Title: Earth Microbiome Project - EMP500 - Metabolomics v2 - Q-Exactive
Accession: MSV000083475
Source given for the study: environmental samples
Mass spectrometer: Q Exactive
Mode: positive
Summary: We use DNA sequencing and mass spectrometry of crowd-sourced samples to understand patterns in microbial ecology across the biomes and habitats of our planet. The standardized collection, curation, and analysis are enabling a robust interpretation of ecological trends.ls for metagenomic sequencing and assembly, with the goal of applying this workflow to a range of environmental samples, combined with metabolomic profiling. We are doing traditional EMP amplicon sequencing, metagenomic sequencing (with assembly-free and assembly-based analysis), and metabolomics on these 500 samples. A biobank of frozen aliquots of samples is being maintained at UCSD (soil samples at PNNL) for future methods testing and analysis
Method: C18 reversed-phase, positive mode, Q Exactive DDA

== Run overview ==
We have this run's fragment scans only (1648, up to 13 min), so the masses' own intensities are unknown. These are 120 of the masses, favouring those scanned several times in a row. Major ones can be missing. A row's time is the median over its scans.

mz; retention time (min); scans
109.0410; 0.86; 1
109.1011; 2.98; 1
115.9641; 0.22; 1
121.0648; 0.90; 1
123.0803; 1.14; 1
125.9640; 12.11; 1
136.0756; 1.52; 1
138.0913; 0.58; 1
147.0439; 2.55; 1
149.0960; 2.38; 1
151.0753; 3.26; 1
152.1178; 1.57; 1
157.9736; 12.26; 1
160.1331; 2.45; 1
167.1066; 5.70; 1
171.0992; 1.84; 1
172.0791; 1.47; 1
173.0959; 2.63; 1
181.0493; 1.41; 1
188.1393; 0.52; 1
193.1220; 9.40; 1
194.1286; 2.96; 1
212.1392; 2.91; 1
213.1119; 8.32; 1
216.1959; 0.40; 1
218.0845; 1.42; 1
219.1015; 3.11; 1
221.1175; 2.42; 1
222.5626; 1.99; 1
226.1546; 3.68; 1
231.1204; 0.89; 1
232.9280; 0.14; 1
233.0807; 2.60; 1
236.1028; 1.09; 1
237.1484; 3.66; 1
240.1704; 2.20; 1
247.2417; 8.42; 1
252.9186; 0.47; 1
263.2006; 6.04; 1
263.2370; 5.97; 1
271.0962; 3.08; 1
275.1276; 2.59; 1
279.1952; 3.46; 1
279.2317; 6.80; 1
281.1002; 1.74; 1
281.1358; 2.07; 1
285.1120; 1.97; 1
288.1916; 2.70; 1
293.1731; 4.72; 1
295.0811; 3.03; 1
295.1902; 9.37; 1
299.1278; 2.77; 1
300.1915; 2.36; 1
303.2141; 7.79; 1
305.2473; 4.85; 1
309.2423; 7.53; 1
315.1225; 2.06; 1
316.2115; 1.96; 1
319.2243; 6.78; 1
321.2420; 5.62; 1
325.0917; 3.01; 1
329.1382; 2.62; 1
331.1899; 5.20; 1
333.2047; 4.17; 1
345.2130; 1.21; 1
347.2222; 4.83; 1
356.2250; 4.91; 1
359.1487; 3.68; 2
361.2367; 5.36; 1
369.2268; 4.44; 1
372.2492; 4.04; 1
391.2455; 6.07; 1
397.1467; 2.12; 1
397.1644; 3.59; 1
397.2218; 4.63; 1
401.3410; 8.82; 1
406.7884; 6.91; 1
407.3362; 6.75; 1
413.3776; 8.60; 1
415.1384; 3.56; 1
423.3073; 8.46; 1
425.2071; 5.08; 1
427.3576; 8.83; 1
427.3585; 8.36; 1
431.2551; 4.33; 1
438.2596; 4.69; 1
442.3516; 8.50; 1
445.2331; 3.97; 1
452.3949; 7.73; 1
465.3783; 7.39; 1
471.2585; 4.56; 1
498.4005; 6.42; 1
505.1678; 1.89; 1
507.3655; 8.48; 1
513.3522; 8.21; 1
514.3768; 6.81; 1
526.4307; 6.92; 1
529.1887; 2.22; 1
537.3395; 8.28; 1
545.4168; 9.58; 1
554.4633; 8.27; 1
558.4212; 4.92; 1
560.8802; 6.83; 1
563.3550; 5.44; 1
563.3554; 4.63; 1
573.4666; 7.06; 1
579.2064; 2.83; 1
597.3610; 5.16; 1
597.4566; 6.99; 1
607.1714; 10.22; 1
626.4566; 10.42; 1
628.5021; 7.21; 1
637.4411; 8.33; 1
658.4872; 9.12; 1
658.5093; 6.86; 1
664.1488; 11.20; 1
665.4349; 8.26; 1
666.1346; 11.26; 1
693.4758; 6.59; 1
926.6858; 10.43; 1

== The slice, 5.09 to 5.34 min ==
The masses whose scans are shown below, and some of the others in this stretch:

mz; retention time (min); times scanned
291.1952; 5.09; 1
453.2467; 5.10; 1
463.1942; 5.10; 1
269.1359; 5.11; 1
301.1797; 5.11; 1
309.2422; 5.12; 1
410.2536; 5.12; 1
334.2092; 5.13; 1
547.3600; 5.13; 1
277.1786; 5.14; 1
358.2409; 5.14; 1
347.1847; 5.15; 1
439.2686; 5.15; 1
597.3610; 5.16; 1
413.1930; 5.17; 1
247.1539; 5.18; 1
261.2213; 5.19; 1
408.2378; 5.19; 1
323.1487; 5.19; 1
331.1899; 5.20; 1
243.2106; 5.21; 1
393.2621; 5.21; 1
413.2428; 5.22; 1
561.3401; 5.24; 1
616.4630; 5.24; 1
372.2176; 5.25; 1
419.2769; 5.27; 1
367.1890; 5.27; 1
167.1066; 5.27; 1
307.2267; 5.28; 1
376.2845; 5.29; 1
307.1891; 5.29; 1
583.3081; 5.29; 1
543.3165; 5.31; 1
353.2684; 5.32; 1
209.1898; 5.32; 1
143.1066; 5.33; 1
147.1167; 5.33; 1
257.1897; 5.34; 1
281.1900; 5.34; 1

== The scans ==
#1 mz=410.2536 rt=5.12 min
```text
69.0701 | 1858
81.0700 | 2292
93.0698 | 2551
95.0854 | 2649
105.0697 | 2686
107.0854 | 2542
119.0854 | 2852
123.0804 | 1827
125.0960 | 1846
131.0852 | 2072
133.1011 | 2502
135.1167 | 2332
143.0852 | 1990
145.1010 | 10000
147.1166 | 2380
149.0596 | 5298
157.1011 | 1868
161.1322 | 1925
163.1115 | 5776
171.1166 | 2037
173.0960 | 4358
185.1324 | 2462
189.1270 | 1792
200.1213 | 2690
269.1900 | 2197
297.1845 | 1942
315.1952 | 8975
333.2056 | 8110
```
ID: C22H36NO6+; most likely C22H32O6 as [M+NH4]+. No structure assigned.

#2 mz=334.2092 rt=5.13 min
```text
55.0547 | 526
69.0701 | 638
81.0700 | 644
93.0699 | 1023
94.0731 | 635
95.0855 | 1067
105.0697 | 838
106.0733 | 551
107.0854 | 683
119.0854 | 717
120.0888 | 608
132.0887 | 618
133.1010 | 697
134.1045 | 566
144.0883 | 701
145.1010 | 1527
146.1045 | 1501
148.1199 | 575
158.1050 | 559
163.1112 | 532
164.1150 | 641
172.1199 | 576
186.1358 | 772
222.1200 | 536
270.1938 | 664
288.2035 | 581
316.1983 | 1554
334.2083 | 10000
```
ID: Precursor loses H2O to 316.1983, CH2O2 to 288.2035, CH2O2 + H2O to 270.1938. Composition C20H29O4+; not identified further. What was isolated is the M+1 isotope of that ion.

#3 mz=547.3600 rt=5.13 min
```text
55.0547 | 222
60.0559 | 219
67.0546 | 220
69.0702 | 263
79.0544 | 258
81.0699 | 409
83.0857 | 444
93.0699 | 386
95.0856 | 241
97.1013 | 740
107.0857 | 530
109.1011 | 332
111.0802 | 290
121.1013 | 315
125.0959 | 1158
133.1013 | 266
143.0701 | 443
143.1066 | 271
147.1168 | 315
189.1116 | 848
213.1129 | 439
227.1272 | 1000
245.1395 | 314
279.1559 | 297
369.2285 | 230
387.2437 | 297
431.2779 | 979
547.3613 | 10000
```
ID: Small ions: 143.0701 C7H11O3+, 125.0959 C8H13O+, 107.0857 C8H11+, 97.1013 C7H13+, 83.0857 C6H11+.

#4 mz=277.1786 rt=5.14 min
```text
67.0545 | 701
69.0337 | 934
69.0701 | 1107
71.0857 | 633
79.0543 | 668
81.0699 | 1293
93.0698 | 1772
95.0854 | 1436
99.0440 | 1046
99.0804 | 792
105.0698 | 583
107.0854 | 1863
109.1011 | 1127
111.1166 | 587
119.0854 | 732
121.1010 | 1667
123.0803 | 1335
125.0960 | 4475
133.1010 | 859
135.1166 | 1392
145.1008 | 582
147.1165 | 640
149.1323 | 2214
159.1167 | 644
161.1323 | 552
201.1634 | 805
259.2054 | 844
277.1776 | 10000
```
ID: Small ions: 149.1323 C11H17+, 125.0960 C8H13O+, 121.1010 C9H13+, 107.0854 C8H11+, 93.0698 C7H9+.

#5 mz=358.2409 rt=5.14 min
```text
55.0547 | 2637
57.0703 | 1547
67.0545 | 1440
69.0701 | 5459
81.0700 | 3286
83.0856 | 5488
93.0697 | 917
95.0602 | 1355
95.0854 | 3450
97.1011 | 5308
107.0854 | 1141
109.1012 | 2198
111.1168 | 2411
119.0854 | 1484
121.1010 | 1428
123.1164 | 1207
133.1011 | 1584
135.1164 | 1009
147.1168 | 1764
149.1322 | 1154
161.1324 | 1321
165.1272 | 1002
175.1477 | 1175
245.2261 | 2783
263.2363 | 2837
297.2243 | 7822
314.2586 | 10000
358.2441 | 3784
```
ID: Small ions: 97.1011 C7H13+, 95.0854 C7H11+, 83.0856 C6H11+, 81.0700 C6H9+, 69.0701 C5H9+.

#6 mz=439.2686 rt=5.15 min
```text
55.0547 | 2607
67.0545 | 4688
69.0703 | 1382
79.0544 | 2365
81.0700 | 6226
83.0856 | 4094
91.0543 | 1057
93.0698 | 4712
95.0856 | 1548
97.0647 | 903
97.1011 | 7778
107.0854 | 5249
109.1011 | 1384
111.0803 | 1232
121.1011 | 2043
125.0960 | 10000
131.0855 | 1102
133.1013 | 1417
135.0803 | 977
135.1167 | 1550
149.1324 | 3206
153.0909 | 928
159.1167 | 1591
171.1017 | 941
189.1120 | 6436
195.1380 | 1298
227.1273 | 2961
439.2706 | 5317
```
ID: Tentative composition C24H39O7+.

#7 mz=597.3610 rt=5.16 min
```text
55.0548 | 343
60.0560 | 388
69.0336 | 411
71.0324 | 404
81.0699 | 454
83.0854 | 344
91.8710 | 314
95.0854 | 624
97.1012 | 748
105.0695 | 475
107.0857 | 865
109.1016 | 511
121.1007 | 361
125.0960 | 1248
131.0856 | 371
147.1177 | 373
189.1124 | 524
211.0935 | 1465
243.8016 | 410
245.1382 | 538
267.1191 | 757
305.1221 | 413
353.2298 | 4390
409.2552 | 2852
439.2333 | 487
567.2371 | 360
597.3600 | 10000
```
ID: Assigned product ions: 409.2552 C21H38NaO6+, 353.2298 C18H34NaO5+, 267.1191 C12H20NaO5+, 211.0935 C9H16NaO4+, 125.0960 C8H13O+, 107.0857 C8H11+. C30H54NaO10+; most likely C30H54O10 as [M+Na]+. No structure assigned.

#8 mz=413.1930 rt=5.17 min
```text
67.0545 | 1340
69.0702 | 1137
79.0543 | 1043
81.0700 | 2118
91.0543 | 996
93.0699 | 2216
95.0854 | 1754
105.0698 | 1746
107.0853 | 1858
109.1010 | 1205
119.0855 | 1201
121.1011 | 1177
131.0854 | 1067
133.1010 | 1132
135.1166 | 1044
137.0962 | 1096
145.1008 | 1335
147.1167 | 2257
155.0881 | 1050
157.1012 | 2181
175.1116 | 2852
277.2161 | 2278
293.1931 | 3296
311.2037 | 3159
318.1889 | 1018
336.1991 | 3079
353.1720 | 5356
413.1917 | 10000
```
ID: Precursor loses C2H4O2 to 353.1720. Assigned product ions: 353.1720 C20H26NaO4+, 277.2161 C18H29O2+, 175.1116 C12H15O+, 157.1012 C12H13+, 147.1167 C11H15+, 93.0699 C7H9+. Tentative composition C22H30NaO6+.

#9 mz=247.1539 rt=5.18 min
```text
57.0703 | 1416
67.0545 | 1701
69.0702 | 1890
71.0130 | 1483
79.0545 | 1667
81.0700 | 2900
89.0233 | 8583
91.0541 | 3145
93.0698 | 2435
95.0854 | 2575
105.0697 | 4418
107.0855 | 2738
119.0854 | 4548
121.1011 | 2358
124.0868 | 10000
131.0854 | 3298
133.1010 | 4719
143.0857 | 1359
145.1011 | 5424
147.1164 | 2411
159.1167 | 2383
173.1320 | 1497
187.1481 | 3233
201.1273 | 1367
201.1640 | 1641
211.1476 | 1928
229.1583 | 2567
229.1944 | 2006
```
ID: C12H23O5+; most likely C12H22O5 as [M+H]+. No structure assigned. A better scan would help confirm this.
Structure candidates for C12H22O5 [M+H]+, most likely first:
  dibutyl (s)-malate, CCCCOC(=O)CC(O)C(=O)OCCCC 0.21
  not listed 0.79

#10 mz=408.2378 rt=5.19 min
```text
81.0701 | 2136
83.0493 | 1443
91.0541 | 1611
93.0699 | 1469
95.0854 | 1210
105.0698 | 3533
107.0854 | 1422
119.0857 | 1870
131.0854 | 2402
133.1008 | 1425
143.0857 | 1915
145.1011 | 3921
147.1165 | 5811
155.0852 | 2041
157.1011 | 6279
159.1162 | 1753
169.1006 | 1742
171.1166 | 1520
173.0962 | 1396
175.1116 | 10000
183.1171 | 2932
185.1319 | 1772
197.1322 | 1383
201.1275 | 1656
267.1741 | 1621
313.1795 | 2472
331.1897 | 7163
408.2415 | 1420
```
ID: Composition C22H34NO6+; not identified further.

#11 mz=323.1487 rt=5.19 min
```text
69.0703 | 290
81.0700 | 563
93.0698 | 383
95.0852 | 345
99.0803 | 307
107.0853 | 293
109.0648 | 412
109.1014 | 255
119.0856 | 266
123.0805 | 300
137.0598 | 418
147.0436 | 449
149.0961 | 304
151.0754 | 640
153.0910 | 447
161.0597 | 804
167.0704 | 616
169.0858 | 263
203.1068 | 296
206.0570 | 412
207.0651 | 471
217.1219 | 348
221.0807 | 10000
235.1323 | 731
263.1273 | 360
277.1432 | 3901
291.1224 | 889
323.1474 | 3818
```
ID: C17H23O6+; most likely C17H22O6 as [M+H]+. No structure assigned.

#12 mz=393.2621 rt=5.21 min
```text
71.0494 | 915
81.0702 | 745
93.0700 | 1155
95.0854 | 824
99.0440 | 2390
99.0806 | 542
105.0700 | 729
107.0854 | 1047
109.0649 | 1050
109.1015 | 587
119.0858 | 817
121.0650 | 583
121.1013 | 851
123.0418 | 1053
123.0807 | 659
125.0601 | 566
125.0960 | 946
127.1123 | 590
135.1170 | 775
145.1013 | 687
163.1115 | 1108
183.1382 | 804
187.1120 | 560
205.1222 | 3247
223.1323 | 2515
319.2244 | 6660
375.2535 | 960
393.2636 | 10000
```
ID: Tentative composition C23H37O5+.

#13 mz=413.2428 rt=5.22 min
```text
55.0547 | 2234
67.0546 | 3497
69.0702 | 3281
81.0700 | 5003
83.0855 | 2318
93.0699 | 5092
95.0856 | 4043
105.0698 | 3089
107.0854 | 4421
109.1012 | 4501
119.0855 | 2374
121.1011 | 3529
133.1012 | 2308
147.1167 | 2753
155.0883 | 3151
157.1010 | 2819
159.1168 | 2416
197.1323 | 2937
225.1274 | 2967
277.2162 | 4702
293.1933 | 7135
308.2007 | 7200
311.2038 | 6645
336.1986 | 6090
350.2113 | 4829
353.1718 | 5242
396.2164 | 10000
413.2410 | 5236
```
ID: Precursor loses NH3 to 396.2164. Tentative composition C24H33N2O4+.

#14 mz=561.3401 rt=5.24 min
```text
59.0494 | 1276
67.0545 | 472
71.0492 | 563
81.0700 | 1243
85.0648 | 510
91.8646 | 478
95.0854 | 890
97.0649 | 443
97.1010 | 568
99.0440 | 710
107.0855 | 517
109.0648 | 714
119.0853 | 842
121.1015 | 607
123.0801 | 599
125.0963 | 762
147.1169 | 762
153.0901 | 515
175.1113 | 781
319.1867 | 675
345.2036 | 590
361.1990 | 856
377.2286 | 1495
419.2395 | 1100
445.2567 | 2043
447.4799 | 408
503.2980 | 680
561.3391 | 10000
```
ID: Tentative composition C32H49O8+. A better scan would help confirm this.

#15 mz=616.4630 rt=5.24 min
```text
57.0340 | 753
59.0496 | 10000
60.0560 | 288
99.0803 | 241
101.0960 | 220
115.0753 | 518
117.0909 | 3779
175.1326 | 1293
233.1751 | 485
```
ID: Peaks explained: 175.1326 C9H19O3+, 117.0909 C6H13O2+, 59.0496 C3H7O+. Likely PPG (10), CC(O)COC(C)COC(C)COC(C)COC(C)COC(C)COC(C)COC(C)COC(C)COC(C)CO (C30H62O11, [M+NH4]+). Class: Organooxygen compounds.
Structure candidates for C30H62O11 [M+NH4]+, most likely first:
  PPG (10), CC(O)COC(C)COC(C)COC(C)COC(C)COC(C)COC(C)COC(C)COC(C)COC(C)CO 0.81
  CC(O)COC(C)COC(C)COC(C)COC(C)COCC(C)OCC(C)OCC(C)OCC(C)OCC(C)O 0.06
  not listed 0.13

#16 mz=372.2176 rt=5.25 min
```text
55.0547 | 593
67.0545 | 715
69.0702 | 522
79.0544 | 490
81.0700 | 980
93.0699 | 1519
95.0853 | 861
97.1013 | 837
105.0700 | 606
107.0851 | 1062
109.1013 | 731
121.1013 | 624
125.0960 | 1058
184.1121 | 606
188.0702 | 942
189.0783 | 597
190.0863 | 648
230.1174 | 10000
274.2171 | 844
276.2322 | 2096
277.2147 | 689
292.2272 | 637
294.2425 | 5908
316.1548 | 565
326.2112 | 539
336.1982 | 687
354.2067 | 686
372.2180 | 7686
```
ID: Small ions: 125.0960 C8H13O+, 107.0851 C8H11+, 95.0853 C7H11+, 93.0699 C7H9+, 81.0700 C6H9+.

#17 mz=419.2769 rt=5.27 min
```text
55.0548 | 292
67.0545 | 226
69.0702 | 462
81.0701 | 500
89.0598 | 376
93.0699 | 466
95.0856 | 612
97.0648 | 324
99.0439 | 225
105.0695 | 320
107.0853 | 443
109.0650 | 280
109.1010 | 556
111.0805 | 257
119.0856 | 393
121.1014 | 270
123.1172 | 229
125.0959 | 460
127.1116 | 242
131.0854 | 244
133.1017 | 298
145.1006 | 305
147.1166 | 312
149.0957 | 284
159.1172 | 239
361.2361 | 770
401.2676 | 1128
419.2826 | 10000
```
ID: Precursor loses H2O to 401.2676. Small ions: 109.1010 C8H13+, 95.0856 C7H11+, 93.0699 C7H9+, 81.0701 C6H9+, 69.0702 C5H9+.

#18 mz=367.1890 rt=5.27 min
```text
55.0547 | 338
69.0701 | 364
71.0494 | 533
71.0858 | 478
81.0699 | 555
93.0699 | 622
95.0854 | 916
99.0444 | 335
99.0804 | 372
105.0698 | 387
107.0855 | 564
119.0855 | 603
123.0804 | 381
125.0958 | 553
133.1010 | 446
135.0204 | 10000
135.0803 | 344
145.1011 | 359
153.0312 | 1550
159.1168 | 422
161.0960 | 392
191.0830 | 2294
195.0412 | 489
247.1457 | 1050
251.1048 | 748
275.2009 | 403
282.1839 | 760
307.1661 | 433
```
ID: Small ions: 119.0855 C9H11+, 107.0855 C8H11+, 95.0854 C7H11+, 93.0699 C7H9+, 81.0699 C6H9+.

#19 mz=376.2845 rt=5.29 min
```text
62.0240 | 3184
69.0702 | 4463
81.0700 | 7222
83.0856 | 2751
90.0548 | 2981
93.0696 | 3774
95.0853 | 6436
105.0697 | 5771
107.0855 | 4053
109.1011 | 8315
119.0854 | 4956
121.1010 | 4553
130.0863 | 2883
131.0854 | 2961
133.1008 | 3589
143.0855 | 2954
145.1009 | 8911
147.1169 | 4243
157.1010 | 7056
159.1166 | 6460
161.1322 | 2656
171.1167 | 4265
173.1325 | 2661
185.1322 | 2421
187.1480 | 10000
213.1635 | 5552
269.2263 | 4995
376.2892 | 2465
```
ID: C23H38NO3+; most likely C23H37NO3 as [M+H]+. No structure assigned. Class: Carboxylic acids and derivatives.

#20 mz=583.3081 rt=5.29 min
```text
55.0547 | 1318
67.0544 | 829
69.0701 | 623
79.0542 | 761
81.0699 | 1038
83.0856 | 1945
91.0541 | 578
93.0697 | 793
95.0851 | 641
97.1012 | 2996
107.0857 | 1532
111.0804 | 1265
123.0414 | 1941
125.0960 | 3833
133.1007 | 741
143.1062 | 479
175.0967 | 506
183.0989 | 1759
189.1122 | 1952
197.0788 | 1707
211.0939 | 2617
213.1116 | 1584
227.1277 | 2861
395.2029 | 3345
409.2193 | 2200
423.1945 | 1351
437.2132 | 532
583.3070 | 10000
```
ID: Tentative composition C28H48NaO11+.

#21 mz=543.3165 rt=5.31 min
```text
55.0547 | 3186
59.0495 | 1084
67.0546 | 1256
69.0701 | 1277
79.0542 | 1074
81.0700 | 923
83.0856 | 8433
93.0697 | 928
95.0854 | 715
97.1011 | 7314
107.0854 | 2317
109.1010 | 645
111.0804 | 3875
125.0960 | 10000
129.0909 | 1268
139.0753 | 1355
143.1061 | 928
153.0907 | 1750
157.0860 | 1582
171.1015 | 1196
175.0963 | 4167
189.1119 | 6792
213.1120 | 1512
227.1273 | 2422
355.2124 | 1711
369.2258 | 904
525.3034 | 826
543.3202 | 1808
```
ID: Tentative composition C28H47O10+. A better scan would help confirm this.

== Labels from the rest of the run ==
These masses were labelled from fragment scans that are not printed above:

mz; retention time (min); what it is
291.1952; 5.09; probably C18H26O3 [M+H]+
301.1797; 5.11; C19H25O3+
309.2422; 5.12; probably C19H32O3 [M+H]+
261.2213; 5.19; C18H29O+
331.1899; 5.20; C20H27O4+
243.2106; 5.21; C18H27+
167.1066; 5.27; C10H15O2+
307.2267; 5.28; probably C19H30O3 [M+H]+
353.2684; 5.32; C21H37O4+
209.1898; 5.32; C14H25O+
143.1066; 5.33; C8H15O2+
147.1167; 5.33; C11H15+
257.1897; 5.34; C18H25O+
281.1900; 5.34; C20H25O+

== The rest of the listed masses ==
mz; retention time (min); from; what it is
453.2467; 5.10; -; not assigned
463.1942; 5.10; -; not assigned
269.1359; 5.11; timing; probably [M+Na]+ of the molecule that gives 247.1539 (C12H22O5)
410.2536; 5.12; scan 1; probably C22H32O6 [M+NH4]+
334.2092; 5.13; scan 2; perhaps an isotope peak of C20H29O4+
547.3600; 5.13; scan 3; not assigned
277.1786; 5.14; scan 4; not assigned
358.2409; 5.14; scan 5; not assigned
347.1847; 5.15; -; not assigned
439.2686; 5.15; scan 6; tentatively C24H39O7+
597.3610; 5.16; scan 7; probably C30H54O10 [M+Na]+
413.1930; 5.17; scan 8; tentatively C22H30NaO6+
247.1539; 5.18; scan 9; probably C12H22O5 [M+H]+
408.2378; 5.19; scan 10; C22H34NO6+
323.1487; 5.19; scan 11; probably C17H22O6 [M+H]+
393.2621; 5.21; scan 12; tentatively C23H37O5+
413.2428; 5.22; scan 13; tentatively C24H33N2O4+
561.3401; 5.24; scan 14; tentatively C32H49O8+
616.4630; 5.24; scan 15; likely PPG (10), C30H62O11 [M+NH4]+, usually a lab contaminant
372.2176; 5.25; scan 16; not assigned
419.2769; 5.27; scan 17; not assigned
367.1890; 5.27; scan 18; not assigned
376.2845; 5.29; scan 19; probably C23H37NO3 [M+H]+
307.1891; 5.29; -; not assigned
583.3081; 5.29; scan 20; tentatively C28H48NaO11+
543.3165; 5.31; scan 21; tentatively C28H47O10+

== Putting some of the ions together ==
- At 5.18 min, 2 masses probably come from one molecule, C12H22O5: 247.1539 [M+H]+ and 269.1359 [M+Na]+.